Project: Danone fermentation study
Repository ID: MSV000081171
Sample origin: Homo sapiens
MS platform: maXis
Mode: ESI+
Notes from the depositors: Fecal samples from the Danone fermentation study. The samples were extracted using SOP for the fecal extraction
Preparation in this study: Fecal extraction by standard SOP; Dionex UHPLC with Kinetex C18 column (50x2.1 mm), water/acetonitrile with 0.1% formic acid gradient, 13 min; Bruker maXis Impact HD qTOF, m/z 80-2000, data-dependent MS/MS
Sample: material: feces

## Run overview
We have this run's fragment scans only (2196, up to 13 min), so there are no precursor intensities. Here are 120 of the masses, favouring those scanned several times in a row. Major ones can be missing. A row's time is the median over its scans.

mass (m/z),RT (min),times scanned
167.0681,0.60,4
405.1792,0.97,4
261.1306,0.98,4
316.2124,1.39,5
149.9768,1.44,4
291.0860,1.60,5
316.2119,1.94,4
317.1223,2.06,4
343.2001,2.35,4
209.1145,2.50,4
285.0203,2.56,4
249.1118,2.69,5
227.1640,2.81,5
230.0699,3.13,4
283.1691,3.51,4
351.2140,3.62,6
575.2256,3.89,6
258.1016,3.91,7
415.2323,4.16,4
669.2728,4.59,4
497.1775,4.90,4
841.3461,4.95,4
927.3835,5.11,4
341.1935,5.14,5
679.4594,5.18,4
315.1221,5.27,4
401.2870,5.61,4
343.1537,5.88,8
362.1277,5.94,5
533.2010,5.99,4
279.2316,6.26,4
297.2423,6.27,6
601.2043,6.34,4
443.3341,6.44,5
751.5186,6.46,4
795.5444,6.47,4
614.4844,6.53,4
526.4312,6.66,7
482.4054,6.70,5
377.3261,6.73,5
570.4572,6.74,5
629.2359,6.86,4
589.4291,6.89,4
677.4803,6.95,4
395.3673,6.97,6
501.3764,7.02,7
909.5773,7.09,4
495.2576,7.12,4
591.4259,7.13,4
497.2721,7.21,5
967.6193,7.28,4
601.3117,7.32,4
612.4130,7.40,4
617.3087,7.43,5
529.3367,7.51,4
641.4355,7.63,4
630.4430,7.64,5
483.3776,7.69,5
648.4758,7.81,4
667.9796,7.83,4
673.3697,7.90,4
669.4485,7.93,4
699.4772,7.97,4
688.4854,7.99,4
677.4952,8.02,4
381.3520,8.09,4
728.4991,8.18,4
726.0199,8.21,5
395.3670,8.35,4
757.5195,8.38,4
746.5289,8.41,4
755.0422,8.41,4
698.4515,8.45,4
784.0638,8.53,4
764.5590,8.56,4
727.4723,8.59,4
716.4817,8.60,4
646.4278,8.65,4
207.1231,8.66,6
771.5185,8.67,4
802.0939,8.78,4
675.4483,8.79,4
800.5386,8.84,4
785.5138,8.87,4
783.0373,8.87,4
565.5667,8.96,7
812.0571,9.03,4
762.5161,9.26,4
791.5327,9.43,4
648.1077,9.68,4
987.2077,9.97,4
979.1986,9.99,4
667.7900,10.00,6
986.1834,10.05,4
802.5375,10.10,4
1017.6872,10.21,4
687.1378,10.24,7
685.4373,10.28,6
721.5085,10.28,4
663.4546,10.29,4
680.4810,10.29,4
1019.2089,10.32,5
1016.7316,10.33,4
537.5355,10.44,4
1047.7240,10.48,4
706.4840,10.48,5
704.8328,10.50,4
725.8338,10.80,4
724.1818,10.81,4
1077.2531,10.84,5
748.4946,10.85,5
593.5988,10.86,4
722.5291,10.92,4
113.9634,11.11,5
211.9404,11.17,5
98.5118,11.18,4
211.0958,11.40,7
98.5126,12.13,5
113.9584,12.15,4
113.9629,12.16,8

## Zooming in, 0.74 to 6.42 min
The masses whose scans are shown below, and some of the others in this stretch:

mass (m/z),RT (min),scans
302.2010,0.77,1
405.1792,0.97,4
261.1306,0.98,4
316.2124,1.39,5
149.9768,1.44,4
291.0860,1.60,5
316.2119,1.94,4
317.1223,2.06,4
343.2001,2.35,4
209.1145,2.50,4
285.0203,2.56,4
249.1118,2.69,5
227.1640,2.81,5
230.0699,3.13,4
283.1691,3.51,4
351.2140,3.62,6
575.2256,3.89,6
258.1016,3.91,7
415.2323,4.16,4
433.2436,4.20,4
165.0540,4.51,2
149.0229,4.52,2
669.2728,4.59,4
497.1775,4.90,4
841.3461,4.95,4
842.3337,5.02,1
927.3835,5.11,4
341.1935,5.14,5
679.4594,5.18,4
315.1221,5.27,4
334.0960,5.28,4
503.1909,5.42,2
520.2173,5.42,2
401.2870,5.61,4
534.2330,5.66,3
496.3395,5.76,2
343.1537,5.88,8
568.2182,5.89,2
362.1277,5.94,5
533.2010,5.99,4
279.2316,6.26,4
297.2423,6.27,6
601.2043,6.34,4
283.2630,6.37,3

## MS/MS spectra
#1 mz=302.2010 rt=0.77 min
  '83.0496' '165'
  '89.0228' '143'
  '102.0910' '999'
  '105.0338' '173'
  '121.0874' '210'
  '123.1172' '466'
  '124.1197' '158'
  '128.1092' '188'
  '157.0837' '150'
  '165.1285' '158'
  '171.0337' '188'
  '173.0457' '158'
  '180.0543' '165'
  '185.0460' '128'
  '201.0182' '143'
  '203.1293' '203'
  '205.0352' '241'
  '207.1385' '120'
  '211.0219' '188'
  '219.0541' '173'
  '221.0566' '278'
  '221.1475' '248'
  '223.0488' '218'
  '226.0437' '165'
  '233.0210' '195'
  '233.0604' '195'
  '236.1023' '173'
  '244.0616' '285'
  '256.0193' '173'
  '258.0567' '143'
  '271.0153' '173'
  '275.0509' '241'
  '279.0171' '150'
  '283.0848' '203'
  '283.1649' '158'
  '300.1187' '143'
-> By mass alone: 123.1172 C9H15+, 89.0228 C3H5O3+, 83.0496 C5H7O+.

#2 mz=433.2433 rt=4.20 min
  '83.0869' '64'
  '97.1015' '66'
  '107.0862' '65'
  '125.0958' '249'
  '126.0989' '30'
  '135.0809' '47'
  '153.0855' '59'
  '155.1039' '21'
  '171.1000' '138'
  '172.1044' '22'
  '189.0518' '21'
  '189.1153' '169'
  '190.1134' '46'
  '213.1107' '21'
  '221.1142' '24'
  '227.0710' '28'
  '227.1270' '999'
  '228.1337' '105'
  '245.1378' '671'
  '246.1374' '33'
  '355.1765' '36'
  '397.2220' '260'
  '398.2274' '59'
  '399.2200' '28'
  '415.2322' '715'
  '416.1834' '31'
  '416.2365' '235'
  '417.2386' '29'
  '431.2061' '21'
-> Best ion formula, uncertain: C21H37O9+.
Assigned peaks:
  m/z 97.1015 C7H13+
  m/z 107.0862 C8H11+
  m/z 125.0958 C8H13O+
  m/z 135.0809 C9H11O+
  m/z 227.1270 C12H19O4+
  m/z 245.1378 C12H21O5+
  m/z 397.2220 C21H33O7+ loss of 2 H2O
  m/z 415.2322 C21H35O8+ loss of H2O

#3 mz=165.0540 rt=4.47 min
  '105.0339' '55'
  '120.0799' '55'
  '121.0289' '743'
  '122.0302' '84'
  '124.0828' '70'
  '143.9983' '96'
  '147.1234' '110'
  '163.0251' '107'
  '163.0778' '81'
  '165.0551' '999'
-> Composition C9H9O3+; not identified further. Estimated probability 0.95.
Assigned peaks:
  m/z 105.0339 C7H5O+ loss of C2H4O2
  m/z 121.0289 C7H5O2+ loss of C2H4O
  m/z 165.0551 precursor

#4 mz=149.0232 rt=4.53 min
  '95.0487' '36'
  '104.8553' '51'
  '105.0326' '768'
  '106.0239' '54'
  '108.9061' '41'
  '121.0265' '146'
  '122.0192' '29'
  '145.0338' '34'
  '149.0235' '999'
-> Composition C8H5O3+; not identified further. Estimated probability 0.99.
Assigned peaks:
  m/z 105.0326 C7H5O+ loss of CO2
  m/z 149.0235 precursor

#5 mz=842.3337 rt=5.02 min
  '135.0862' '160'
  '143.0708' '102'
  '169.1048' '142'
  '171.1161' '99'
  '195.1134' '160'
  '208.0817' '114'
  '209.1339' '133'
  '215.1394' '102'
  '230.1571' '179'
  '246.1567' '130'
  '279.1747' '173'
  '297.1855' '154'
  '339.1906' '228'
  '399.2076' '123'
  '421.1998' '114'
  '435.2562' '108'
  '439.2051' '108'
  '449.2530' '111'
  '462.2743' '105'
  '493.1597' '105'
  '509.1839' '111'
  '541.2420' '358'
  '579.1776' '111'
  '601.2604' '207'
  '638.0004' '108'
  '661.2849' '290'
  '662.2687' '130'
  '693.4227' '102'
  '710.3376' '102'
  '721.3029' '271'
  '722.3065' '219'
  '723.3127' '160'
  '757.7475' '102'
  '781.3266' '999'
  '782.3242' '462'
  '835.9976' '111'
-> Losses from the precursor: C6H12O6 to 662.2687. By mass alone: 171.1161 C13H15+, 143.0708 C7H11O3+.

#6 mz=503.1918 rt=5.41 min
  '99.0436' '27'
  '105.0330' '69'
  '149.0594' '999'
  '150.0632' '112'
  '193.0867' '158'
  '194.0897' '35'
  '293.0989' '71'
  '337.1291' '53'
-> Likely formula C26H30O10 ([M+H]+, ion C26H31O10+). Estimated probability 0.99.
Assigned peaks:
  m/z 105.0330 C7H5O+
  m/z 149.0594 C9H9O2+
  m/z 193.0867 C11H13O3+
  m/z 337.1291 C17H21O7+
Possible structures for C26H30O10 [M+H]+ (probability):
  O=C(CCC(=O)OCCOCCOC(=O)c1ccccc1)OCCOCCOC(=O)c1ccccc1 (in silico): 0.22
  other: 0.78

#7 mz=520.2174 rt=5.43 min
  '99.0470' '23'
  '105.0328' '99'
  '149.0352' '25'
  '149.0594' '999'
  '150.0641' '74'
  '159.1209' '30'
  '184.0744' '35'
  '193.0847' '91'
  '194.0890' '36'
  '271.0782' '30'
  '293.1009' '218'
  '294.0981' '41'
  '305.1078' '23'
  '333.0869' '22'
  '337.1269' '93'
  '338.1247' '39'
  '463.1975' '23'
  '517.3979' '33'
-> Appears at about the same time as scan 6, and the two masses fit one molecule, C26H30O10, as [M+H]+ there and [M+NH4]+ here. So this ion is probably C26H34NO10+.
Assigned peaks:
  m/z 105.0328 C7H5O+
  m/z 149.0594 C9H9O2+
  m/z 193.0847 C11H13O3+
  m/z 293.1009 C15H17O6+
  m/z 294.0981 C14H16NO6+
  m/z 337.1269 C17H21O7+
Possible structures for C26H30O10 [M+NH4]+ (probability):
  O=C(CCC(=O)OCCOCCOC(=O)c1ccccc1)OCCOCCOC(=O)c1ccccc1 (in silico): 0.23
  other: 0.77

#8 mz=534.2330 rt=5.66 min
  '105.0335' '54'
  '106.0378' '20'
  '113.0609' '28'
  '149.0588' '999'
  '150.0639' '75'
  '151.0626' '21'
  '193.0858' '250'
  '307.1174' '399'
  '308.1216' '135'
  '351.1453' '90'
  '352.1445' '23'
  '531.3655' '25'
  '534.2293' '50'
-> Likely formula C27H32O10 ([M+NH4]+, ion C27H36NO10+). Estimated probability 0.96. Likely class: Benzene and substituted derivatives.
Assigned peaks:
  m/z 105.0335 C7H5O+
  m/z 149.0588 C9H9O2+
  m/z 193.0858 C11H13O3+
  m/z 307.1174 C16H19O6+
  m/z 534.2293 precursor
Possible structures for C27H32O10 [M+NH4]+ (probability):
  O=C(CCCC(=O)OCCOCCOC(=O)c1ccccc1)OCCOCCOC(=O)c1ccccc1 (in silico): 0.20
  other: 0.80

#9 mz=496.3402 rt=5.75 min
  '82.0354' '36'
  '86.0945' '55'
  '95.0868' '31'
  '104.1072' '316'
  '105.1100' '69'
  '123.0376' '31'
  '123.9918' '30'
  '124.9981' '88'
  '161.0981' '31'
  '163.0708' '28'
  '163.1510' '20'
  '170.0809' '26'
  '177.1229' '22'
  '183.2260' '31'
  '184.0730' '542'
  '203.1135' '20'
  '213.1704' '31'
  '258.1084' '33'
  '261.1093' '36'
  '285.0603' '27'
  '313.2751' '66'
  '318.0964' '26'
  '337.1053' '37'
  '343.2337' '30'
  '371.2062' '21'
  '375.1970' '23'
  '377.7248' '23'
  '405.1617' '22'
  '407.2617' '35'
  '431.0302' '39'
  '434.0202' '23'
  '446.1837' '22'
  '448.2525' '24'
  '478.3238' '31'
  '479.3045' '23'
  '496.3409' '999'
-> Fragments are those of a lysophosphatidylcholine. Mass fits LPC 16:0, C24H50NO7P, as [M+H]+.
Assigned peaks:
  m/z 104.1072 C5H14NO+
  m/z 170.0809 C8H12NO3+
  m/z 184.0730 C5H15NO4P+
  m/z 258.1084 C8H21NO6P+
  m/z 261.1093 C8H22O7P+
  m/z 496.3409 precursor

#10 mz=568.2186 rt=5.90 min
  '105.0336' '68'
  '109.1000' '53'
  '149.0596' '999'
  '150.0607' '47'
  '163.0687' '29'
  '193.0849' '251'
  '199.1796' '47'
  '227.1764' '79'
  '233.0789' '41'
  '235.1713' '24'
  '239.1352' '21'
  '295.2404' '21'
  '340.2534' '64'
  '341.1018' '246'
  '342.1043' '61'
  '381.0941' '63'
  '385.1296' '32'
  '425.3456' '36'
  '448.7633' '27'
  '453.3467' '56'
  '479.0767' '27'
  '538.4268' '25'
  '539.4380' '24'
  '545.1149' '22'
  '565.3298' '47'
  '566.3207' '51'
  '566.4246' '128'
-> Likely formula C30H30O10 ([M+NH4]+, ion C30H34NO10+). Estimated probability 0.96.
Assigned peaks:
  m/z 105.0336 C7H5O+
  m/z 149.0596 C9H9O2+
  m/z 193.0849 C11H13O3+
  m/z 341.1018 C19H17O6+
  m/z 381.0941 C21H17O7+
Possible structures for C30H30O10 [M+NH4]+ (probability):
  O=C(OCCOCCOC(=O)c1ccccc1C(=O)OCCOCCOC(=O)c1ccccc1)c1ccccc1 (in silico): 0.15
  O=C(OCCOCCOC(=O)c1ccc(C(=O)OCCOCCOC(=O)c2ccccc2)cc1)c1ccccc1 (in silico): 0.06
  other: 0.79

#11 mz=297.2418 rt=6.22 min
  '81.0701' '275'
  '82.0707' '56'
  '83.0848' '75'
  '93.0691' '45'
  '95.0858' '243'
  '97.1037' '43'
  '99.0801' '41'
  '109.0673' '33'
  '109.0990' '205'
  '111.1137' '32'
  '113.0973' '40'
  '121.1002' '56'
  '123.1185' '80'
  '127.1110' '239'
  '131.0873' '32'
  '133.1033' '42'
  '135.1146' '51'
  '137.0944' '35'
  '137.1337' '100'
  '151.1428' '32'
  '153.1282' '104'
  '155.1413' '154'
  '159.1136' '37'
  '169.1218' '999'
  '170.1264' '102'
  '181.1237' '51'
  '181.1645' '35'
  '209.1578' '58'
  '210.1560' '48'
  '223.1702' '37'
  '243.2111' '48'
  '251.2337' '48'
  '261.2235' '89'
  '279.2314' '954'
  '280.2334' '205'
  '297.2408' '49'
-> Composition C18H33O3+; not identified further. Estimated probability 1.00.
Assigned peaks:
  m/z 81.0701 C6H9+
  m/z 83.0848 C6H11+
  m/z 93.0691 C7H9+
  m/z 95.0858 C7H11+
  m/z 99.0801 C6H11O+
  m/z 121.1002 C9H13+
  m/z 127.1110 C8H15O+
  m/z 169.1218 C10H17O2+
  m/z 243.2111 C18H27+ loss of 3 H2O
  m/z 279.2314 C18H31O2+ loss of H2O
  m/z 297.2408 precursor

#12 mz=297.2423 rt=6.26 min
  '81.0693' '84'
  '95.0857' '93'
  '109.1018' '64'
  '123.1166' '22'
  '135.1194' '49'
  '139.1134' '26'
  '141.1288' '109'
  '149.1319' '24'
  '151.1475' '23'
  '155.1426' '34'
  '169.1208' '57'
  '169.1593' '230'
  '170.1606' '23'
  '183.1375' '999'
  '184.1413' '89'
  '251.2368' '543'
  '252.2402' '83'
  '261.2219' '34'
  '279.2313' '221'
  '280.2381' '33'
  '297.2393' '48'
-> Composition C18H33O3+; not identified further. Estimated probability 0.99.
Assigned peaks:
  m/z 81.0693 C6H9+
  m/z 95.0857 C7H11+
  m/z 109.1018 C8H13+
  m/z 169.1593 C11H21O+
  m/z 183.1375 C11H19O2+
  m/z 251.2368 C17H31O+ loss of CH2O2
  m/z 279.2313 C18H31O2+ loss of H2O
  m/z 297.2393 precursor

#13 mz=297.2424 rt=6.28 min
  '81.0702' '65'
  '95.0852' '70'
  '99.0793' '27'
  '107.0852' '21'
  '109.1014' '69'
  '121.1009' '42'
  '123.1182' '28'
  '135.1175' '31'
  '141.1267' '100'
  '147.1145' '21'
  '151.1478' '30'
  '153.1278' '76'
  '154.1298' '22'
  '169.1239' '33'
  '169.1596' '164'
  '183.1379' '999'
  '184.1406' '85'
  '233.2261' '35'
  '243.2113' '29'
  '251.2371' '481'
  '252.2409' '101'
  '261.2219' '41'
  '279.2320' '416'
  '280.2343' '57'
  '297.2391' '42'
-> Composition C18H33O3+; not identified further. Estimated probability 0.99.
Assigned peaks:
  m/z 81.0702 C6H9+
  m/z 95.0852 C7H11+
  m/z 109.1014 C8H13+
  m/z 121.1009 C9H13+
  m/z 141.1267 C9H17O+
  m/z 153.1278 C10H17O+
  m/z 183.1379 C11H19O2+
  m/z 251.2371 C17H31O+ loss of CH2O2
  m/z 261.2219 C18H29O+ loss of 2 H2O
  m/z 279.2320 C18H31O2+ loss of H2O
  m/z 297.2391 precursor

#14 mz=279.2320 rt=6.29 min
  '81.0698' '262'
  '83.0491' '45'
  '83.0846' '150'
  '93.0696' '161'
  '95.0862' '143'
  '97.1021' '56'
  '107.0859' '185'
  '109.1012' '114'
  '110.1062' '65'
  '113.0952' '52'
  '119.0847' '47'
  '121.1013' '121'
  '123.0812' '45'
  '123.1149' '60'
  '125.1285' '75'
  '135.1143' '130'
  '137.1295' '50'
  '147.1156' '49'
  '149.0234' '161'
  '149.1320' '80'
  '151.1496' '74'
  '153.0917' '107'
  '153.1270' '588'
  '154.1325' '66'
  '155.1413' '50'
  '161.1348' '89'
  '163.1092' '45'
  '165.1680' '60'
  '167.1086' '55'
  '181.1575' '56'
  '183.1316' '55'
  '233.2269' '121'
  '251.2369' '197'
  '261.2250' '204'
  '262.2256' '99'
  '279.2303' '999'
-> Composition C18H31O2+; not identified further. Estimated probability 1.00.
Assigned peaks:
  m/z 81.0698 C6H9+
  m/z 83.0491 C5H7O+
  m/z 83.0846 C6H11+
  m/z 93.0696 C7H9+
  m/z 95.0862 C7H11+
  m/z 107.0859 C8H11+
  m/z 109.1012 C8H13+
  m/z 113.0952 C7H13O+
  m/z 119.0847 C9H11+
  m/z 121.1013 C9H13+
  m/z 123.0812 C8H11O+
  m/z 149.1320 C11H17+
  m/z 153.0917 C9H13O2+
  m/z 153.1270 C10H17O+
  m/z 181.1575 C12H21O+ loss of C6H10O
  m/z 233.2269 C17H29+ loss of CH2O2
  m/z 251.2369 C17H31O+ loss of CO
  m/z 279.2303 precursor

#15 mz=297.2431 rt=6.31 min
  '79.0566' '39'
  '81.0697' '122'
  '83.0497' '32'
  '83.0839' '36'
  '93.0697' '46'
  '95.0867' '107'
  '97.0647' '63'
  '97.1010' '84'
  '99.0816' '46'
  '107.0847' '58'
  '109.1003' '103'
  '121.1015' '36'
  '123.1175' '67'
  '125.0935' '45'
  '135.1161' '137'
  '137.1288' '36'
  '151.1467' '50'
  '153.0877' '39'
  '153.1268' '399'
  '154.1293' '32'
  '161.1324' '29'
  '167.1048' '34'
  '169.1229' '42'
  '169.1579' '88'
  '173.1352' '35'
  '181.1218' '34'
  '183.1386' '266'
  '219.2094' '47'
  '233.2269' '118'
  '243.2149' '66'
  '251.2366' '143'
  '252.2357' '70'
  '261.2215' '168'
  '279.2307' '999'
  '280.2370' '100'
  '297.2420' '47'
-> Likely formula C18H32O3 ([M+H]+, ion C18H33O3+). Estimated probability 0.84.
Assigned peaks:
  m/z 81.0697 C6H9+
  m/z 93.0697 C7H9+
  m/z 97.0647 C6H9O+
  m/z 97.1010 C7H13+
  m/z 107.0847 C8H11+
  m/z 109.1003 C8H13+
  m/z 123.1175 C9H15+
  m/z 135.1161 C10H15+
  m/z 153.1268 C10H17O+
  m/z 169.1229 C10H17O2+
  m/z 169.1579 C11H21O+
  m/z 183.1386 C11H19O2+
  m/z 219.2094 C16H27+ loss of C2H6O3
  m/z 233.2269 C17H29+ loss of CH2O2 + H2O
  m/z 251.2366 C17H31O+ loss of CH2O2
  m/z 261.2215 C18H29O+ loss of 2 H2O
  m/z 279.2307 C18H31O2+ loss of H2O
  m/z 297.2420 precursor

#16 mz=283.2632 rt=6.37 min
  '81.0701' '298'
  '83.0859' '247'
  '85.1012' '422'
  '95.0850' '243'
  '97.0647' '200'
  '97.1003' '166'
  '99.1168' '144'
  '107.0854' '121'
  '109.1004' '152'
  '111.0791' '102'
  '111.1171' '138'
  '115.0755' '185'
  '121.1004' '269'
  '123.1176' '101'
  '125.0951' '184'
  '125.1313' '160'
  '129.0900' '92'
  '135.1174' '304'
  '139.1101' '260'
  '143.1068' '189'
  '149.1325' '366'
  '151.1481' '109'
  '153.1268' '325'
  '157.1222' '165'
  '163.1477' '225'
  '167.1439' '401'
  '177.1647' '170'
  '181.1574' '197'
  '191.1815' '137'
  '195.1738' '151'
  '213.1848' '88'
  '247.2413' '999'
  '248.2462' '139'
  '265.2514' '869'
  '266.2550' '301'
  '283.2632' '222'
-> Composition C18H35O2+; not identified further. Estimated probability 1.00.
Assigned peaks:
  m/z 81.0701 C6H9+
  m/z 83.0859 C6H11+
  m/z 85.1012 C6H13+
  m/z 95.0850 C7H11+
  m/z 97.0647 C6H9O+
  m/z 97.1003 C7H13+
  m/z 99.1168 C7H15+
  m/z 107.0854 C8H11+
  m/z 109.1004 C8H13+
  m/z 111.1171 C8H15+
  m/z 115.0755 C6H11O2+
  m/z 121.1004 C9H13+
  m/z 123.1176 C9H15+
  m/z 125.0951 C8H13O+
  m/z 125.1313 C9H17+
  m/z 129.0900 C7H13O2+
  m/z 135.1174 C10H15+
  m/z 143.1068 C8H15O2+
  m/z 149.1325 C11H17+
  m/z 151.1481 C11H19+
  m/z 153.1268 C10H17O+
  m/z 157.1222 C9H17O2+
  m/z 181.1574 C12H21O+
  m/z 195.1738 C13H23O+ loss of C5H12O
  m/z 213.1848 C13H25O2+ loss of C5H10
  m/z 247.2413 C18H31+ loss of 2 H2O
  m/z 265.2514 C18H33O+ loss of H2O
  m/z 283.2632 precursor

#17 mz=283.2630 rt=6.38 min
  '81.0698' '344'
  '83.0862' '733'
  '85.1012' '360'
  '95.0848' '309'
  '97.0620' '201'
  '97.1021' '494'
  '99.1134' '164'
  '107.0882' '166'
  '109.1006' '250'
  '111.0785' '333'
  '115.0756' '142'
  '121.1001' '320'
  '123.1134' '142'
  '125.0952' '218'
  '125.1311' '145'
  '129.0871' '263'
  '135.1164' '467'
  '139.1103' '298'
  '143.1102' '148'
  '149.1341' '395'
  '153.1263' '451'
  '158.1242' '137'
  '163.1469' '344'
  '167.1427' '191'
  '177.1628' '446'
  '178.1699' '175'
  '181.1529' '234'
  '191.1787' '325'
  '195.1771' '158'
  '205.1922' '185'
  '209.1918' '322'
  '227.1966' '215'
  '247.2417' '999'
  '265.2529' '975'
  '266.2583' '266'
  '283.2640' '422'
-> Composition C18H35O2+; not identified further. Estimated probability 1.00.
Assigned peaks:
  m/z 81.0698 C6H9+
  m/z 83.0862 C6H11+
  m/z 85.1012 C6H13+
  m/z 95.0848 C7H11+
  m/z 109.1006 C8H13+
  m/z 115.0756 C6H11O2+
  m/z 121.1001 C9H13+
  m/z 125.0952 C8H13O+
  m/z 135.1164 C10H15+
  m/z 153.1263 C10H17O+
  m/z 167.1427 C11H19O+
  m/z 247.2417 C18H31+ loss of 2 H2O
  m/z 265.2529 C18H33O+ loss of H2O
  m/z 283.2640 precursor

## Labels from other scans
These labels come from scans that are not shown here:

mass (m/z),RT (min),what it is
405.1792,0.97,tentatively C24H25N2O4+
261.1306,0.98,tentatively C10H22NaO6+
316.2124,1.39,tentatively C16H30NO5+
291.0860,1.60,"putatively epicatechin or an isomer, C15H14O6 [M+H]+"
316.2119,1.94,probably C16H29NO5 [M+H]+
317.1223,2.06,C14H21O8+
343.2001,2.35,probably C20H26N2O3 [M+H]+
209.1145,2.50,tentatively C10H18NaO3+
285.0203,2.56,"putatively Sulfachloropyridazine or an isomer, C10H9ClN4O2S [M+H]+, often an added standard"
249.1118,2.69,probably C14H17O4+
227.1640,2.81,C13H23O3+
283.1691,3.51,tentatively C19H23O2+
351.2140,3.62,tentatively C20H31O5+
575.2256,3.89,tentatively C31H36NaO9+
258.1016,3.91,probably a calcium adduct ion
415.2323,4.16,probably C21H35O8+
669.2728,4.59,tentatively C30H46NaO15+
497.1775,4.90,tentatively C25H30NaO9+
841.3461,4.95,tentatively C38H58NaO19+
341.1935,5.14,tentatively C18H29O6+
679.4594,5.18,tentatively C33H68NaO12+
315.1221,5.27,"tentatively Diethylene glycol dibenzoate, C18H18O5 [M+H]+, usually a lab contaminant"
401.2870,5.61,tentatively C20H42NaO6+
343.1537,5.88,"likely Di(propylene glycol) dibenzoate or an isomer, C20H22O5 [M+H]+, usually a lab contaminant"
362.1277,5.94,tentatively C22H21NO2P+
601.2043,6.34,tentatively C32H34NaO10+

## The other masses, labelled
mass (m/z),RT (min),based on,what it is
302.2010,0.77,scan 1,unknown
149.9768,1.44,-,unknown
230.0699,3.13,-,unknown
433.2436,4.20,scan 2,tentatively C21H37O9+
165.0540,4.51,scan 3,C9H9O3+
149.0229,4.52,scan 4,C8H5O3+
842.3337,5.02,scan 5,unknown
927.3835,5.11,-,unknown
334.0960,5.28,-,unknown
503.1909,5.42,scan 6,probably C26H30O10 [M+H]+
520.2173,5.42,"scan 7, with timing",probably [M+NH4]+ of the molecule that gives 503.1909 (C26H30O10)
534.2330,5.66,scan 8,probably C27H32O10 [M+NH4]+
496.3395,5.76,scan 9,"LPC 16:0, C24H50NO7P [M+H]+"
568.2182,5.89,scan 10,probably C30H30O10 [M+NH4]+
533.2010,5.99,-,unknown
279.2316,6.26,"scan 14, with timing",probably [M+H-H2O]+ of the molecule that gives 297.2423 (C18H32O3)
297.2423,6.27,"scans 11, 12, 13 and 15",probably C18H32O3 [M+H]+
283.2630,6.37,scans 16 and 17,C18H35O2+

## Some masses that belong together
- At 5.42 min, 2 masses probably come from one molecule, C26H30O10: 503.1909 [M+H]+ and 520.2173 [M+NH4]+.
- At 6.27 min, 2 masses probably come from one molecule, C18H32O3: 297.2423 [M+H]+ and 279.2316 [M+H-H2O]+.